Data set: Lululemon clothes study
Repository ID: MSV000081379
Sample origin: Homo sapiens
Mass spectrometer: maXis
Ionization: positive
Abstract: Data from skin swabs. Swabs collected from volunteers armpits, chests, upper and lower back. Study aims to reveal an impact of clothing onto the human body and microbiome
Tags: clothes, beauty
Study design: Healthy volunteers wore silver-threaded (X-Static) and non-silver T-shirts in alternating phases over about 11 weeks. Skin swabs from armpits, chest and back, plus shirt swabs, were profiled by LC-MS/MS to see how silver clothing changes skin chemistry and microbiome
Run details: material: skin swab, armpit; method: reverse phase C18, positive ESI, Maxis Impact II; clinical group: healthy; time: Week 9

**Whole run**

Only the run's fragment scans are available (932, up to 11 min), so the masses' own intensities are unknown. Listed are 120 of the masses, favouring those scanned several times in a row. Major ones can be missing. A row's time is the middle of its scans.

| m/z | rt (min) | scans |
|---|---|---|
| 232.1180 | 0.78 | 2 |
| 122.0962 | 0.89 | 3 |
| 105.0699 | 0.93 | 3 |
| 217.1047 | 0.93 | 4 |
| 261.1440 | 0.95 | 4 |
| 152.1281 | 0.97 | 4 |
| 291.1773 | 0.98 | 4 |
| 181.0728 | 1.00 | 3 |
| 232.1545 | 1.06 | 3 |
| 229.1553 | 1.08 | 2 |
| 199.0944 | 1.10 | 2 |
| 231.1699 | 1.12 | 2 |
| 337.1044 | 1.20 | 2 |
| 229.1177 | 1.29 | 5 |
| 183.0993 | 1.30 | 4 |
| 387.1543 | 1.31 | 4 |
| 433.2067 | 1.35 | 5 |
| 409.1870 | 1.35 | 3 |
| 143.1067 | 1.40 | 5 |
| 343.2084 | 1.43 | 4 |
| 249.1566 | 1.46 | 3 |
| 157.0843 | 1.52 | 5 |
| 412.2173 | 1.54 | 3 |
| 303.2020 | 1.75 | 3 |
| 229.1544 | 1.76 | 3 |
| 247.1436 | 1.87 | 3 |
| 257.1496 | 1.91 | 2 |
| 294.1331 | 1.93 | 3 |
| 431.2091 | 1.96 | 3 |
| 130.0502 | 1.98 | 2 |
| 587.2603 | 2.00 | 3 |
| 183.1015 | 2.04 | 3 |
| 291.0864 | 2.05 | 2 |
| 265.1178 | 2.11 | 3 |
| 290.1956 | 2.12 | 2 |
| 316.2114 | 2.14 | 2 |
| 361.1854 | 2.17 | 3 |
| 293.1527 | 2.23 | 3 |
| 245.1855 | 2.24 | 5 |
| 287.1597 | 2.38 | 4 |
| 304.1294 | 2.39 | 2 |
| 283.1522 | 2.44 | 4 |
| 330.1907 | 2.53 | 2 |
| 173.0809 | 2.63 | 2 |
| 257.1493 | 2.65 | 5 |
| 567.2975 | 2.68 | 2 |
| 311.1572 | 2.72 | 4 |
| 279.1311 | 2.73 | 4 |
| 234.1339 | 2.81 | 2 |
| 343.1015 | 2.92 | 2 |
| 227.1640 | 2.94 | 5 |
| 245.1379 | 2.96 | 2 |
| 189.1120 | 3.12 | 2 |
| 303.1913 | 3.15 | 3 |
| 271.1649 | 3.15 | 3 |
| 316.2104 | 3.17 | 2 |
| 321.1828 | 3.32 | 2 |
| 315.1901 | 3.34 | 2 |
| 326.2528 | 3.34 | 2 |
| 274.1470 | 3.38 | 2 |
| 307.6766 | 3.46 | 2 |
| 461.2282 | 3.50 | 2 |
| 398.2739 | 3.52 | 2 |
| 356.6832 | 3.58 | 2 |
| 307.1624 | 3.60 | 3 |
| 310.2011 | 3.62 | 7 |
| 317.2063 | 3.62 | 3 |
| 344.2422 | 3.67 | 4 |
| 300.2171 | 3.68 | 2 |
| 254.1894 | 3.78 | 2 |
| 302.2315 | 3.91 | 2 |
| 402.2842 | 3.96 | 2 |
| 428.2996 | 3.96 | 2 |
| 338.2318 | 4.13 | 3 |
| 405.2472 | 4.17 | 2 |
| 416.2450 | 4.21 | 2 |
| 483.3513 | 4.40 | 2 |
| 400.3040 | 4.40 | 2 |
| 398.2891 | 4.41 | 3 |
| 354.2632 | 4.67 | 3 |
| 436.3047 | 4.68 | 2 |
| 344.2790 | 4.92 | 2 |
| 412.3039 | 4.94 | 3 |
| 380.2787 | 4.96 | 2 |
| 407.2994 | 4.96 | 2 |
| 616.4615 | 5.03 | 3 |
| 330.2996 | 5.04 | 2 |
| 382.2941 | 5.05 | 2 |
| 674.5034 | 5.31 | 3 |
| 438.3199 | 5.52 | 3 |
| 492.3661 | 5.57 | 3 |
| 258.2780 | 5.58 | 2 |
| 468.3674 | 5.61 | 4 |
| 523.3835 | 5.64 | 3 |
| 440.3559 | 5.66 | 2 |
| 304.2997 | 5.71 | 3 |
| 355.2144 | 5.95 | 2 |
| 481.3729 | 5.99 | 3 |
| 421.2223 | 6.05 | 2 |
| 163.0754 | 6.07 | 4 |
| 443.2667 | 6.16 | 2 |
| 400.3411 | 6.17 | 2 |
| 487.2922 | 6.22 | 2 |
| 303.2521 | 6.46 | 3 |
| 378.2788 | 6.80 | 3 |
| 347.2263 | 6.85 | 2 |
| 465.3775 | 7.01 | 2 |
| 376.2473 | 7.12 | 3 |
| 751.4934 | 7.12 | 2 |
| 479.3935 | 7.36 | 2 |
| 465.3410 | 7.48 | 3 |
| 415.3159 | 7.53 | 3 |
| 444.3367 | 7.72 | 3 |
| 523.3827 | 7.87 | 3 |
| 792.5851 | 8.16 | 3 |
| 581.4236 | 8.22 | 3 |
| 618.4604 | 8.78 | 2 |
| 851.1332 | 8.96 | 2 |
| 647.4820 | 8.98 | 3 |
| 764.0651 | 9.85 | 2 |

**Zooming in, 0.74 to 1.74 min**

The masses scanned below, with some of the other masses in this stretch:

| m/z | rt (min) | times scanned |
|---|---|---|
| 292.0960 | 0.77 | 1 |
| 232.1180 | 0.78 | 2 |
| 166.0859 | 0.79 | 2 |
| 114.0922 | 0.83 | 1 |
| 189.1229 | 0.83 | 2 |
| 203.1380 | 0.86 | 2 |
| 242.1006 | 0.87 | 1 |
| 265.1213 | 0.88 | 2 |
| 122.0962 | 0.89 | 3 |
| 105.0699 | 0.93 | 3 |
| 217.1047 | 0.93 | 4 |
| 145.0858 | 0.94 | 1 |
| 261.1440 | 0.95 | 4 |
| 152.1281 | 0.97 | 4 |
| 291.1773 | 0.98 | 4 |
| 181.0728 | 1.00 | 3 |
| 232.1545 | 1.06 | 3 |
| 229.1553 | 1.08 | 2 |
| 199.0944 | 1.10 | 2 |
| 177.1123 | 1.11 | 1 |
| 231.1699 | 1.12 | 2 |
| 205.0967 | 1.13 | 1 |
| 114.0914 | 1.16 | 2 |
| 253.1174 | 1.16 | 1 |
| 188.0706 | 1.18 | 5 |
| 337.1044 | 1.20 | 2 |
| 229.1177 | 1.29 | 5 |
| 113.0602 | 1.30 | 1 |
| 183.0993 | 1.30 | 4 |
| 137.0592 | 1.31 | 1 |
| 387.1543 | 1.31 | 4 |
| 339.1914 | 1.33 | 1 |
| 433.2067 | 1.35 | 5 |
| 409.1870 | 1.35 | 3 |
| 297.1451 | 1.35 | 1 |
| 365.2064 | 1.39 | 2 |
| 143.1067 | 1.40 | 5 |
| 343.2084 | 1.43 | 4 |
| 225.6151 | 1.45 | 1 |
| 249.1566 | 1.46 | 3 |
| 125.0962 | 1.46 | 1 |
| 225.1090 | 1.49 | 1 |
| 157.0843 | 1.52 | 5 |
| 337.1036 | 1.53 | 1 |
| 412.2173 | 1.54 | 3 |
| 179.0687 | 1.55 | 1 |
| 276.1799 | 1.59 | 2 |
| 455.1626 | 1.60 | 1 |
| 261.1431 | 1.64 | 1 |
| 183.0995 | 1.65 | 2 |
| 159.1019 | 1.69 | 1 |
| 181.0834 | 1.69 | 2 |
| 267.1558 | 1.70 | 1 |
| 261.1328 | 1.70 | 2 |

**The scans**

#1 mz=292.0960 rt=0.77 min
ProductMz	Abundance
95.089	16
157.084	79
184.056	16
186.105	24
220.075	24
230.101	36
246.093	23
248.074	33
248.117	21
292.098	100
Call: Losses from the precursor: CH2O2 to 246.093. Ranked ion formulas (unconfirmed): C10H18N3O5S+, score 0.20.

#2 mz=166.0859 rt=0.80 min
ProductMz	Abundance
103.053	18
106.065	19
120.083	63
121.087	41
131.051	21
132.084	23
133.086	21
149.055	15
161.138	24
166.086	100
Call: Likely formula C9H11NO2 ([M+H]+, ion C9H12NO2+). Estimated probability 0.97.
Peaks:
  103.053: C8H7+ (CH5NO2 lost)
  106.065: C7H8N+ (C2H4O2 lost)
  120.083: C8H10N+ (CH2O2 lost)
  166.086: C9H12NO2+ (precursor)
Structure candidates for C9H11NO2 [M+H]+, most likely first:
  Phenylalanine, NC(Cc1ccccc1)C(=O)O 0.34
  none of these 0.66

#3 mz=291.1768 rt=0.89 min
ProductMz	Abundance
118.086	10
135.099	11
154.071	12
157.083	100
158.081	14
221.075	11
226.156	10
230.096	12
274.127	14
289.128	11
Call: Fragments with one fitting formula: 118.086 C5H12NO2+.

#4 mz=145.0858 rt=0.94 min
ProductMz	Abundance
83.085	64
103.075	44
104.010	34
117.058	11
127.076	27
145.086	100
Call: Likely formula C7H12O3 ([M+H]+, ion C7H13O3+). Estimated probability 0.92.
Peaks:
  83.085: C6H11+ (CH2O3 lost)
  103.075: C5H11O2+ (C2H2O lost)
  127.076: C7H11O2+ (H2O lost)
  145.086: C7H13O3+ (precursor)
Structure candidates for C7H12O3 [M+H]+, most likely first:
  4,5-dimethyl-1,3-dioxepan-2-one, CC1CCOC(=O)OC1C 0.07
  4-butyl-1,3-dioxolan-2-one, CCCCC1COC(=O)O1 0.04
  5-ethyl-4-methyl-1,3-dioxan-2-one, CCC1COC(=O)OC1C 0.04
  none of these 0.85

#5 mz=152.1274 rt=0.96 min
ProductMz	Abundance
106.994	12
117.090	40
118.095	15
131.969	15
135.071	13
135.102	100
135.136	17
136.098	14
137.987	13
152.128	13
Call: Likely formula C6H14O3 ([M+NH4]+, ion C6H18NO3+). This scan alone may not settle the call. Estimated probability 0.75.
Peaks:
  117.090: C6H13O2+ (H2O + NH3 lost)
  135.102: C6H15O3+ (NH3 lost)
  152.128: C6H18NO3+ (precursor)
Structure candidates for C6H14O3 [M+NH4]+, most likely first:
  1,1'-oxydi-2-propanol, CC(O)COCC(C)O 0.12
  poly(propylene glycol) macromolecule, CC(O)COC(C)CO 0.09
  3-(3-hydroxypropoxy)propan-1-ol, OCCCOCCCO 0.05
  none of these 0.74

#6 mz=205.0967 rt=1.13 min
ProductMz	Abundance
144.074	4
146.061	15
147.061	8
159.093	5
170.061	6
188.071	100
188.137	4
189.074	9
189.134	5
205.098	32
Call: [M+H]+ of C11H12N2O2, probably Tryptophan, NC(Cc1c[nH]c2ccccc12)C(=O)O. Estimated probability 0.87. Class: Indoles and derivatives. This scan alone may not settle the call.
Peaks:
  146.061: C9H8NO+ (C2H5NO lost)
  159.093: C10H11N2+ tryptophan immonium
  170.061: C11H8NO+ (H2O + NH3 lost)
  188.071: C11H10NO2+ (NH3 lost)
  205.098: C11H13N2O2+ (precursor)
Structure candidates for C11H12N2O2 [M+H]+, most likely first:
  Tryptophan, NC(Cc1c[nH]c2ccccc12)C(=O)O 0.87
  none of these 0.13

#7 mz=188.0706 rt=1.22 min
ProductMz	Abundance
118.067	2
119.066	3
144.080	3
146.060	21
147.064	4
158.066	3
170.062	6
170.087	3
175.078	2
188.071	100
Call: Comes out with scan 6, and the two masses fit one molecule, C11H12N2O2, as [M+H]+ there and [M+H-NH3]+ here. That would make the ion C11H10NO2+.
Peaks:
  118.067: C8H8N+ (C3H2O2 lost)
  144.080: C10H10N+ (CO2 lost)
  146.060: C9H8NO+ (C2H2O lost)
  170.062: C11H8NO+ (H2O lost)
  188.071: C11H10NO2+ (precursor)

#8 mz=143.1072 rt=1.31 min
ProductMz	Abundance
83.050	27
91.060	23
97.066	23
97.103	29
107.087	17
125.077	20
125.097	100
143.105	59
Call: Likely formula C8H14O2 ([M+H]+, ion C8H15O2+). Estimated probability 0.98.
Peaks:
  83.050: C5H7O+ (C3H8O lost)
  97.066: C6H9O+ (C2H6O lost)
  97.103: C7H13+ (CH2O2 lost)
  107.087: C8H11+ (2 H2O lost)
  125.097: C8H13O+ (H2O lost)
  143.105: C8H15O2+ (precursor)
Structure candidates for C8H14O2 [M+H]+, most likely first:
  CCCC1CCCC(=O)O1 0.43
  4-butyloxolan-2-one, CCCCC1COC(=O)C1 0.09
  gamma-Octanolactone, CCCCC1CCC(=O)O1 0.06
  none of these 0.42

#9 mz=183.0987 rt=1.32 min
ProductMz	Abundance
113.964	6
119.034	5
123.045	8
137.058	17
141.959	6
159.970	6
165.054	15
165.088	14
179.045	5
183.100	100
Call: Likely inorganic or metal-containing ion. This scan alone may not settle the call. Estimated probability 0.77.

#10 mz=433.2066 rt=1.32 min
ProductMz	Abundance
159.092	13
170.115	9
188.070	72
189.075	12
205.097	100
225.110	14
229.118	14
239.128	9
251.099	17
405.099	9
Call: Tentative composition C26H29N2O4+. This scan alone may not settle the call. Estimated probability 0.60.
Peaks:
  159.092: C10H11N2+
  188.070: C11H10NO2+
  205.097: C11H13N2O2+
  225.110: C12H17O4+
  229.118: C10H17N2O4+
  239.128: C13H19O4+

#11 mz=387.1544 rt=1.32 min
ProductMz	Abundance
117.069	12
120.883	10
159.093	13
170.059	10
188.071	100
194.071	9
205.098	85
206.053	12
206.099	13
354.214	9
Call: Tentative composition C20H23N2O6+. This scan alone may not settle the call. Estimated probability 0.73.
Peaks:
  117.069: C9H9+
  159.093: C10H11N2+
  170.059: C11H8NO+
  188.071: C11H10NO2+
  205.098: C11H13N2O2+

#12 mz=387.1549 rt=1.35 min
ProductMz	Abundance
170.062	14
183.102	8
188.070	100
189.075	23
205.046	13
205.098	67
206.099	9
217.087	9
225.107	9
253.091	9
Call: Tentative composition C20H23N2O6+. This scan alone may not settle the call. Estimated probability 0.67.
Peaks:
  170.062: C11H8NO+
  183.102: C10H15O3+
  188.070: C11H10NO2+
  205.046: C6H9N2O6+
  205.098: C11H13N2O2+
  217.087: C13H13O3+

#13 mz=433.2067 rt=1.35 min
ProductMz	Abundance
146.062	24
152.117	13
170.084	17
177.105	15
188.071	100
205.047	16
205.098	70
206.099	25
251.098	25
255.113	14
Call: Tentative composition C26H29N2O4+. This scan alone may not settle the call. Estimated probability 0.61.
Peaks:
  146.062: C9H8NO+
  188.071: C11H10NO2+
  205.098: C11H13N2O2+
  255.113: C15H15N2O2+

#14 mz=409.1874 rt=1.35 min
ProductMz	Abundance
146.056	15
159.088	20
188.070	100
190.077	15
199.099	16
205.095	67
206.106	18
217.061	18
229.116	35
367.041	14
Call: Tentative composition C22H25N4O4+. This scan alone may not settle the call. Estimated probability 0.82.
Peaks:
  146.056: C4H8N3O3+
  159.088: C5H11N4O2+
  188.070: C11H10NO2+
  199.099: C11H11N4+
  217.061: C11H9N2O3+
  229.116: C10H17N2O4+

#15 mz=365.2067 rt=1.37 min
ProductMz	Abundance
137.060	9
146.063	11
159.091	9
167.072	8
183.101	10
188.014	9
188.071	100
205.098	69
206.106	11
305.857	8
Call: Ranked ion formulas (unconfirmed): C19H29N2O5+, score 0.11.

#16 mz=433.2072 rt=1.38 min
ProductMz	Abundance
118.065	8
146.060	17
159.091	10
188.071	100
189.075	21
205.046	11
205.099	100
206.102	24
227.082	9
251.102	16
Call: Tentative composition C26H29N2O4+. This scan alone may not settle the call. Estimated probability 0.59.
Peaks:
  118.065: C8H8N+
  146.060: C9H8NO+
  159.091: C10H11N2+
  188.071: C11H10NO2+
  227.082: C13H11N2O2+
  251.102: C12H15N2O4+

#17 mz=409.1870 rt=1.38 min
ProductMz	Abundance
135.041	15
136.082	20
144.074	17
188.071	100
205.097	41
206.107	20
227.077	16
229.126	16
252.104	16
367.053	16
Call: Likely formula C22H24N4O4 ([M+H]+, ion C22H25N4O4+). This scan alone may not settle the call. Estimated probability 0.78.
Peaks:
  135.041: C3H7N2O4+
  188.071: C11H10NO2+
  205.097: C11H13N2O2+
  227.077: C8H11N4O4+
  252.104: C16H14NO2+

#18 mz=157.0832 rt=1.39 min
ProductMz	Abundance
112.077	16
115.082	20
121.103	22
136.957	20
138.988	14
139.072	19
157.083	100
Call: Ion formula C6H14NaO3+; adduct and structure open. Another ion of the same compound would help confirm this.

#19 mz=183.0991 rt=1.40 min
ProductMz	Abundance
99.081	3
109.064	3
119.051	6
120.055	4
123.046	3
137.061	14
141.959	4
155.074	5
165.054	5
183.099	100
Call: Tentative composition C8H16NaO3+. This scan alone may not settle the call.

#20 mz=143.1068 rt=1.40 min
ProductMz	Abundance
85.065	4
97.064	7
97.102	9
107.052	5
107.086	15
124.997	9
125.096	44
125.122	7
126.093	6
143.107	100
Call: Likely formula C8H14O2 ([M+H]+, ion C8H15O2+). Estimated probability 0.92. Class: Lactones.
Peaks:
  85.065: C5H9O+ (C3H6O lost)
  97.064: C6H9O+ (C2H6O lost)
  97.102: C7H13+ (CH2O2 lost)
  107.086: C8H11+ (2 H2O lost)
  125.096: C8H13O+ (H2O lost)
  143.107: C8H15O2+ (precursor)
Structure candidates for C8H14O2 [M+H]+, most likely first:
  CCCC1CCCC(=O)O1 0.23
  gamma-Octanolactone, CCCCC1CCC(=O)O1 0.12
  none of these 0.65

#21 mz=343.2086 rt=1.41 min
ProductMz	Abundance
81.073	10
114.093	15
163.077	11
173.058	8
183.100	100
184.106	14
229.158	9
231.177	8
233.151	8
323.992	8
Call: Tentative composition C16H32NaO6+. Estimated probability 0.69.
Peaks:
  163.077: C10H11O2+

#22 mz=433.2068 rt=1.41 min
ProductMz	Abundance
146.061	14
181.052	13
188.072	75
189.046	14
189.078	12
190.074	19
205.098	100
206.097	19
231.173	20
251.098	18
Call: Tentative composition C26H29N2O4+. This scan alone may not settle the call. Estimated probability 0.58.
Peaks:
  146.061: C9H8NO+
  188.072: C11H10NO2+
  205.098: C11H13N2O2+
  206.097: C15H12N+

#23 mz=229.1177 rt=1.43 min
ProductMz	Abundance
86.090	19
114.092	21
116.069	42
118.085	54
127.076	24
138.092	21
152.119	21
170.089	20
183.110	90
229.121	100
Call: Likely formula C10H16N2O4 ([M+H]+, ion C10H17N2O4+).

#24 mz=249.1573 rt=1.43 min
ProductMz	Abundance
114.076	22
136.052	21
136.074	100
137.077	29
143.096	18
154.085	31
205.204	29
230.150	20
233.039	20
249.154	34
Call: Ion formula C12H22N2NaO2+; adduct and structure open. This scan alone may not settle the call.

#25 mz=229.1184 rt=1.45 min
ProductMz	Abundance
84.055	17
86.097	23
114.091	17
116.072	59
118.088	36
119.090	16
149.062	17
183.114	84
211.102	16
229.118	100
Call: Likely formula C10H16N2O4 ([M+H]+, ion C10H17N2O4+). Estimated probability 0.83.
Peaks:
  86.097: C5H12N+
  114.091: C6H12NO+
  116.072: C5H10NO2+
  118.088: C5H12NO2+
  149.062: C9H9O2+
  183.114: C9H15N2O2+ (CH2O2 lost)
  229.118: C10H17N2O4+ (precursor)
Structure candidates for C10H16N2O4 [M+H]+, most likely first:
  Pyroglutamylvaline, CC(C)C(NC(=O)C1CCC(=O)N1)C(=O)O 0.21
  none of these 0.79

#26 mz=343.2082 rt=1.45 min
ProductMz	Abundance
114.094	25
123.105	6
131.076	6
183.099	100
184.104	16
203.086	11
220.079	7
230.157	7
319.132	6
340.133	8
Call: Tentative composition C16H32NaO6+. This scan alone may not settle the call. Estimated probability 0.89.

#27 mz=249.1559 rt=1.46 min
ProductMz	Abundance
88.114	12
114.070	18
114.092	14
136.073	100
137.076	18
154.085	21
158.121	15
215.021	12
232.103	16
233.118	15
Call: Ion formula C12H22N2NaO2+; adduct and structure open. This scan alone may not settle the call. Estimated probability 0.97.
Peaks:
  88.114: C5H14N+
  114.092: C6H12NO+
  136.073: C6H11NNaO+

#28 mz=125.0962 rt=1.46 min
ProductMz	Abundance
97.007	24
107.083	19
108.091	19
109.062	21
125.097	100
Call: Likely formula C8H12O ([M+H]+, ion C8H13O+).

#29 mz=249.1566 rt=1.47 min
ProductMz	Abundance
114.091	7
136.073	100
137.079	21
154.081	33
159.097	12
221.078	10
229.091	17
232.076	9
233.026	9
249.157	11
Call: Ion formula C12H22N2NaO2+; adduct and structure open. This scan alone may not settle the call. Estimated probability 0.98.
Peaks:
  114.091: C6H12NO+
  136.073: C6H11NNaO+
  249.157: C12H22N2NaO2+ (precursor)

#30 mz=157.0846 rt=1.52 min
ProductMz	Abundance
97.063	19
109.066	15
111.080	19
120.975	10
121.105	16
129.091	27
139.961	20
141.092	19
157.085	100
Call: Tentative composition C8H13O3+. Estimated probability 0.73.
Peaks:
  97.063: C6H9O+ (C2H4O2 lost)
  109.066: C7H9O+ (CH4O2 lost)
  111.080: C7H11O+ (CH2O2 lost)
  129.091: C7H13O2+ (CO lost)
  157.085: C8H13O3+ (precursor)
Structure candidates for C8H12O3 [M+H]+, most likely first:
  6-ethyl-6-hydroxy-2,3-dihydrooxepin-7-one, CCC1(O)C=CCCOC1=O 0.11
  1-hydroxy-7-methyl-3-oxabicyclo[5.1.0]octan-2-one, CC12CCCOC(=O)C1(O)C2 0.04
  4-methyl-5-methylidene-4-propyl-1,3-dioxolan-2-one, C=C1OC(=O)OC1(C)CCC 0.04
  5-methoxy-6-oxabicyclo[3.2.1]octan-8-one, COC12CCCC(CO1)C2=O 0.04
  none of these 0.77

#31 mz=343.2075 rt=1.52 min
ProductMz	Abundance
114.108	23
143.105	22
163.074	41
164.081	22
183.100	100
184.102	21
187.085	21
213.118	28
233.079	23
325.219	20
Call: Ion formula C16H32NaO6+; adduct and structure open. This scan alone may not settle the call. Much of the strong signal is not assigned to this ion.

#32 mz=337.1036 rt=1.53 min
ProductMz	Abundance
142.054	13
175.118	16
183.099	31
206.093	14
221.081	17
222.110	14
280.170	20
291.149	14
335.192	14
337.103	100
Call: Tentative composition C18H18NaO5+. Another ion of the same compound would help confirm this.

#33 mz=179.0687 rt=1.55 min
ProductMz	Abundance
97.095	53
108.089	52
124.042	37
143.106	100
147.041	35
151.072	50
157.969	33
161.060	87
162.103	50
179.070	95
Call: Tentative composition C8H12NaO3+. Another ion of the same compound would help confirm this. Much of the strong signal is not assigned to this ion.

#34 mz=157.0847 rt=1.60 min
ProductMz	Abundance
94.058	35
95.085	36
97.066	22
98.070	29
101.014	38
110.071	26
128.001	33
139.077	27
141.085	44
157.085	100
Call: Tentative composition C8H13O3+. This scan alone may not settle the call.

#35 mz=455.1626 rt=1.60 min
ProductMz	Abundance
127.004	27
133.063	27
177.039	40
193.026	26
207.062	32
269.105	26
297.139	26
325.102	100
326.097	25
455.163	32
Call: No annotation.

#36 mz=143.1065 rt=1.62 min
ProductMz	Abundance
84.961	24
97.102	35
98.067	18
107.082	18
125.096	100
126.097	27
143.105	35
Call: Likely formula C8H14O2 ([M+H]+, ion C8H15O2+). Estimated probability 0.96.
Peaks:
  97.102: C7H13+ (CH2O2 lost)
  125.096: C8H13O+ (H2O lost)
  143.105: C8H15O2+ (precursor)

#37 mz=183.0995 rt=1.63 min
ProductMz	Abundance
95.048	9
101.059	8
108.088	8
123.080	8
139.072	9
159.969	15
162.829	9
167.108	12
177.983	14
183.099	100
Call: Losses from the precursor: C2H4O2 to 123.080.

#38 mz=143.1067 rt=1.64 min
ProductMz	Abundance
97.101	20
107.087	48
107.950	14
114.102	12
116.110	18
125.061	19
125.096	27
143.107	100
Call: Likely formula C8H14O2 ([M+H]+, ion C8H15O2+). Estimated probability 0.91.
Peaks:
  97.101: C7H13+ (CH2O2 lost)
  107.087: C8H11+ (2 H2O lost)
  125.096: C8H13O+ (H2O lost)
  143.107: C8H15O2+ (precursor)
Structure candidates for C8H14O2 [M+H]+, most likely first:
  gamma-Octanolactone, CCCCC1CCC(=O)O1 0.23
  2,2,5,5-tetramethyloxolan-3-one, CC1(C)CC(=O)C(C)(C)O1 0.03
  none of these 0.74

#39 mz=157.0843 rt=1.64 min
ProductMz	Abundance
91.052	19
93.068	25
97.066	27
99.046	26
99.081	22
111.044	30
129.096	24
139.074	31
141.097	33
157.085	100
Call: Tentative composition C8H13O3+. This scan alone may not settle the call. Estimated probability 0.69.
Peaks:
  97.066: C6H9O+ (C2H4O2 lost)
  99.046: C5H7O2+ (C3H6O lost)
  99.081: C6H11O+ (C2H2O2 lost)
  111.044: C6H7O2+ (C2H6O lost)
  139.074: C8H11O2+ (H2O lost)
  157.085: C8H13O3+ (precursor)
Structure candidates for C8H12O3 [M+H]+, most likely first:
  6-ethyl-6-hydroxy-2,3-dihydrooxepin-7-one, CCC1(O)C=CCCOC1=O 0.07
  1-hydroxy-7-methyl-3-oxabicyclo[5.1.0]octan-2-one, CC12CCCOC(=O)C1(O)C2 0.03
  none of these 0.90

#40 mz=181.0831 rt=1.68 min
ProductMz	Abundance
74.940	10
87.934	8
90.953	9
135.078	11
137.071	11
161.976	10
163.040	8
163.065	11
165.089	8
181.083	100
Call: Ion formula C8H14NaO3+; adduct and structure open. Another ion of the same compound would help confirm this.

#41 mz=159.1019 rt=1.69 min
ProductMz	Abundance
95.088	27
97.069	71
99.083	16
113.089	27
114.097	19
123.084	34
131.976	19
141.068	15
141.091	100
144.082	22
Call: Tentative composition C8H15O3+. This scan alone may not settle the call. Much of the strong signal is not assigned to this ion.

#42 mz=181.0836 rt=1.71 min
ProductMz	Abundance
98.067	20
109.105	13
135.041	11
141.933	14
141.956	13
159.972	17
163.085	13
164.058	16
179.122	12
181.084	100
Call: Tentative composition C8H14NaO3+. Another ion of the same compound would help confirm this.

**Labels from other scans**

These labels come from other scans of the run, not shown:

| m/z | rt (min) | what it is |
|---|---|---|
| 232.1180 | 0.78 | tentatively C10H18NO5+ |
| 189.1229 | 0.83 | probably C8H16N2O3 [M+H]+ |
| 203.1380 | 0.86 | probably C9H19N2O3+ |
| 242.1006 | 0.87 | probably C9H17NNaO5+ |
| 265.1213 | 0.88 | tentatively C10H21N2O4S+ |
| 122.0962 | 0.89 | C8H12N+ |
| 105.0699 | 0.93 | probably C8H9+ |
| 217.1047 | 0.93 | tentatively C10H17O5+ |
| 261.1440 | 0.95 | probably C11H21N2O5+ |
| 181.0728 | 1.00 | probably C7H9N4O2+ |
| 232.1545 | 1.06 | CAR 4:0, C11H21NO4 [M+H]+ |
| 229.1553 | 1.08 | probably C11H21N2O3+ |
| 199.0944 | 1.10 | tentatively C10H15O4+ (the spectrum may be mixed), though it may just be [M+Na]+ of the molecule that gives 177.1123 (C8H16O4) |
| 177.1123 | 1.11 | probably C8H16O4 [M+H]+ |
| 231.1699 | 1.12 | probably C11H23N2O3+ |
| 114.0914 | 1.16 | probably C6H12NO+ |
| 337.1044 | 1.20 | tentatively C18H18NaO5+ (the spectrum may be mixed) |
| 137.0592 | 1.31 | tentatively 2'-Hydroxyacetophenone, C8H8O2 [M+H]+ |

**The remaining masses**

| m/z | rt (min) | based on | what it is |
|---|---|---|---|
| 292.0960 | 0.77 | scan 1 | unlabelled |
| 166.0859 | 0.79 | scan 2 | probably C9H11NO2 [M+H]+ |
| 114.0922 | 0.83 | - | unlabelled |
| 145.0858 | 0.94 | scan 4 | probably C7H12O3 [M+H]+ |
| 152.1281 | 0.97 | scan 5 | probably C6H14O3 [M+NH4]+ |
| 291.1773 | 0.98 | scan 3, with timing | probably [2M+Na]+ of the molecule that gives 152.1281 (C6H14O3) |
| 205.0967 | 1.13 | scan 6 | likely Tryptophan, C11H12N2O2 [M+H]+ |
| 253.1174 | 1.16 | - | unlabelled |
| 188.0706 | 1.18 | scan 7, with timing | probably [M+H-NH3]+ of the molecule that gives 205.0967 (likely Tryptophan) |
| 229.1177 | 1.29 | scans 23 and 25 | probably C10H16N2O4 [M+H]+ |
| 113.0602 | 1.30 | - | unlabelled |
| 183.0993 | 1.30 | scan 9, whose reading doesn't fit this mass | unlabelled |
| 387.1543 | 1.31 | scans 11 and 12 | tentatively C20H23N2O6+ |
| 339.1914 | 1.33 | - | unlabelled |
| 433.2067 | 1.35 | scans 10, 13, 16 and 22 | tentatively C26H29N2O4+ |
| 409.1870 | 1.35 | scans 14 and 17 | probably C22H24N4O4 [M+H]+ |
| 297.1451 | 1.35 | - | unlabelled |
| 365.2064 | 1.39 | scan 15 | unlabelled |
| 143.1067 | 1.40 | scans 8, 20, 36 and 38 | probably C8H14O2 [M+H]+ |
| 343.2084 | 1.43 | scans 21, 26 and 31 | tentatively C16H32NaO6+ |
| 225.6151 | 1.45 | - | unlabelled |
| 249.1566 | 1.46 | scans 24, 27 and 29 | probably C12H22N2NaO2+ |
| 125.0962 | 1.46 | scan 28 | probably C8H12O [M+H]+ |
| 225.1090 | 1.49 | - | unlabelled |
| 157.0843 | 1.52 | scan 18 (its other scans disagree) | probably C6H14NaO3+ |
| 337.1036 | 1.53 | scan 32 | tentatively C18H18NaO5+ |
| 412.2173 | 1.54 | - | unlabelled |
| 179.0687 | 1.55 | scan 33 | tentatively C8H12NaO3+ (the spectrum may be mixed) |
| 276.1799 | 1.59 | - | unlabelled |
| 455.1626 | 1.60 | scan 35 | unlabelled |
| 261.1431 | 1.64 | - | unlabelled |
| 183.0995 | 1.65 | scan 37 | unlabelled |
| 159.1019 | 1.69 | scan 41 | tentatively C8H15O3+ (the spectrum may be mixed) |
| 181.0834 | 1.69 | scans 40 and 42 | probably C8H14NaO3+ |
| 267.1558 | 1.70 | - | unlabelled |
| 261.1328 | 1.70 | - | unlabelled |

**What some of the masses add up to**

- At 0.97 min, 2 masses probably come from one molecule, C6H14O3: 152.1281 [M+NH4]+ and 291.1773 [2M+Na]+.
- At 1.13 min, 2 masses probably come from one molecule, likely Tryptophan (C11H12N2O2): 205.0967 [M+H]+ and 188.0706 [M+H-NH3]+.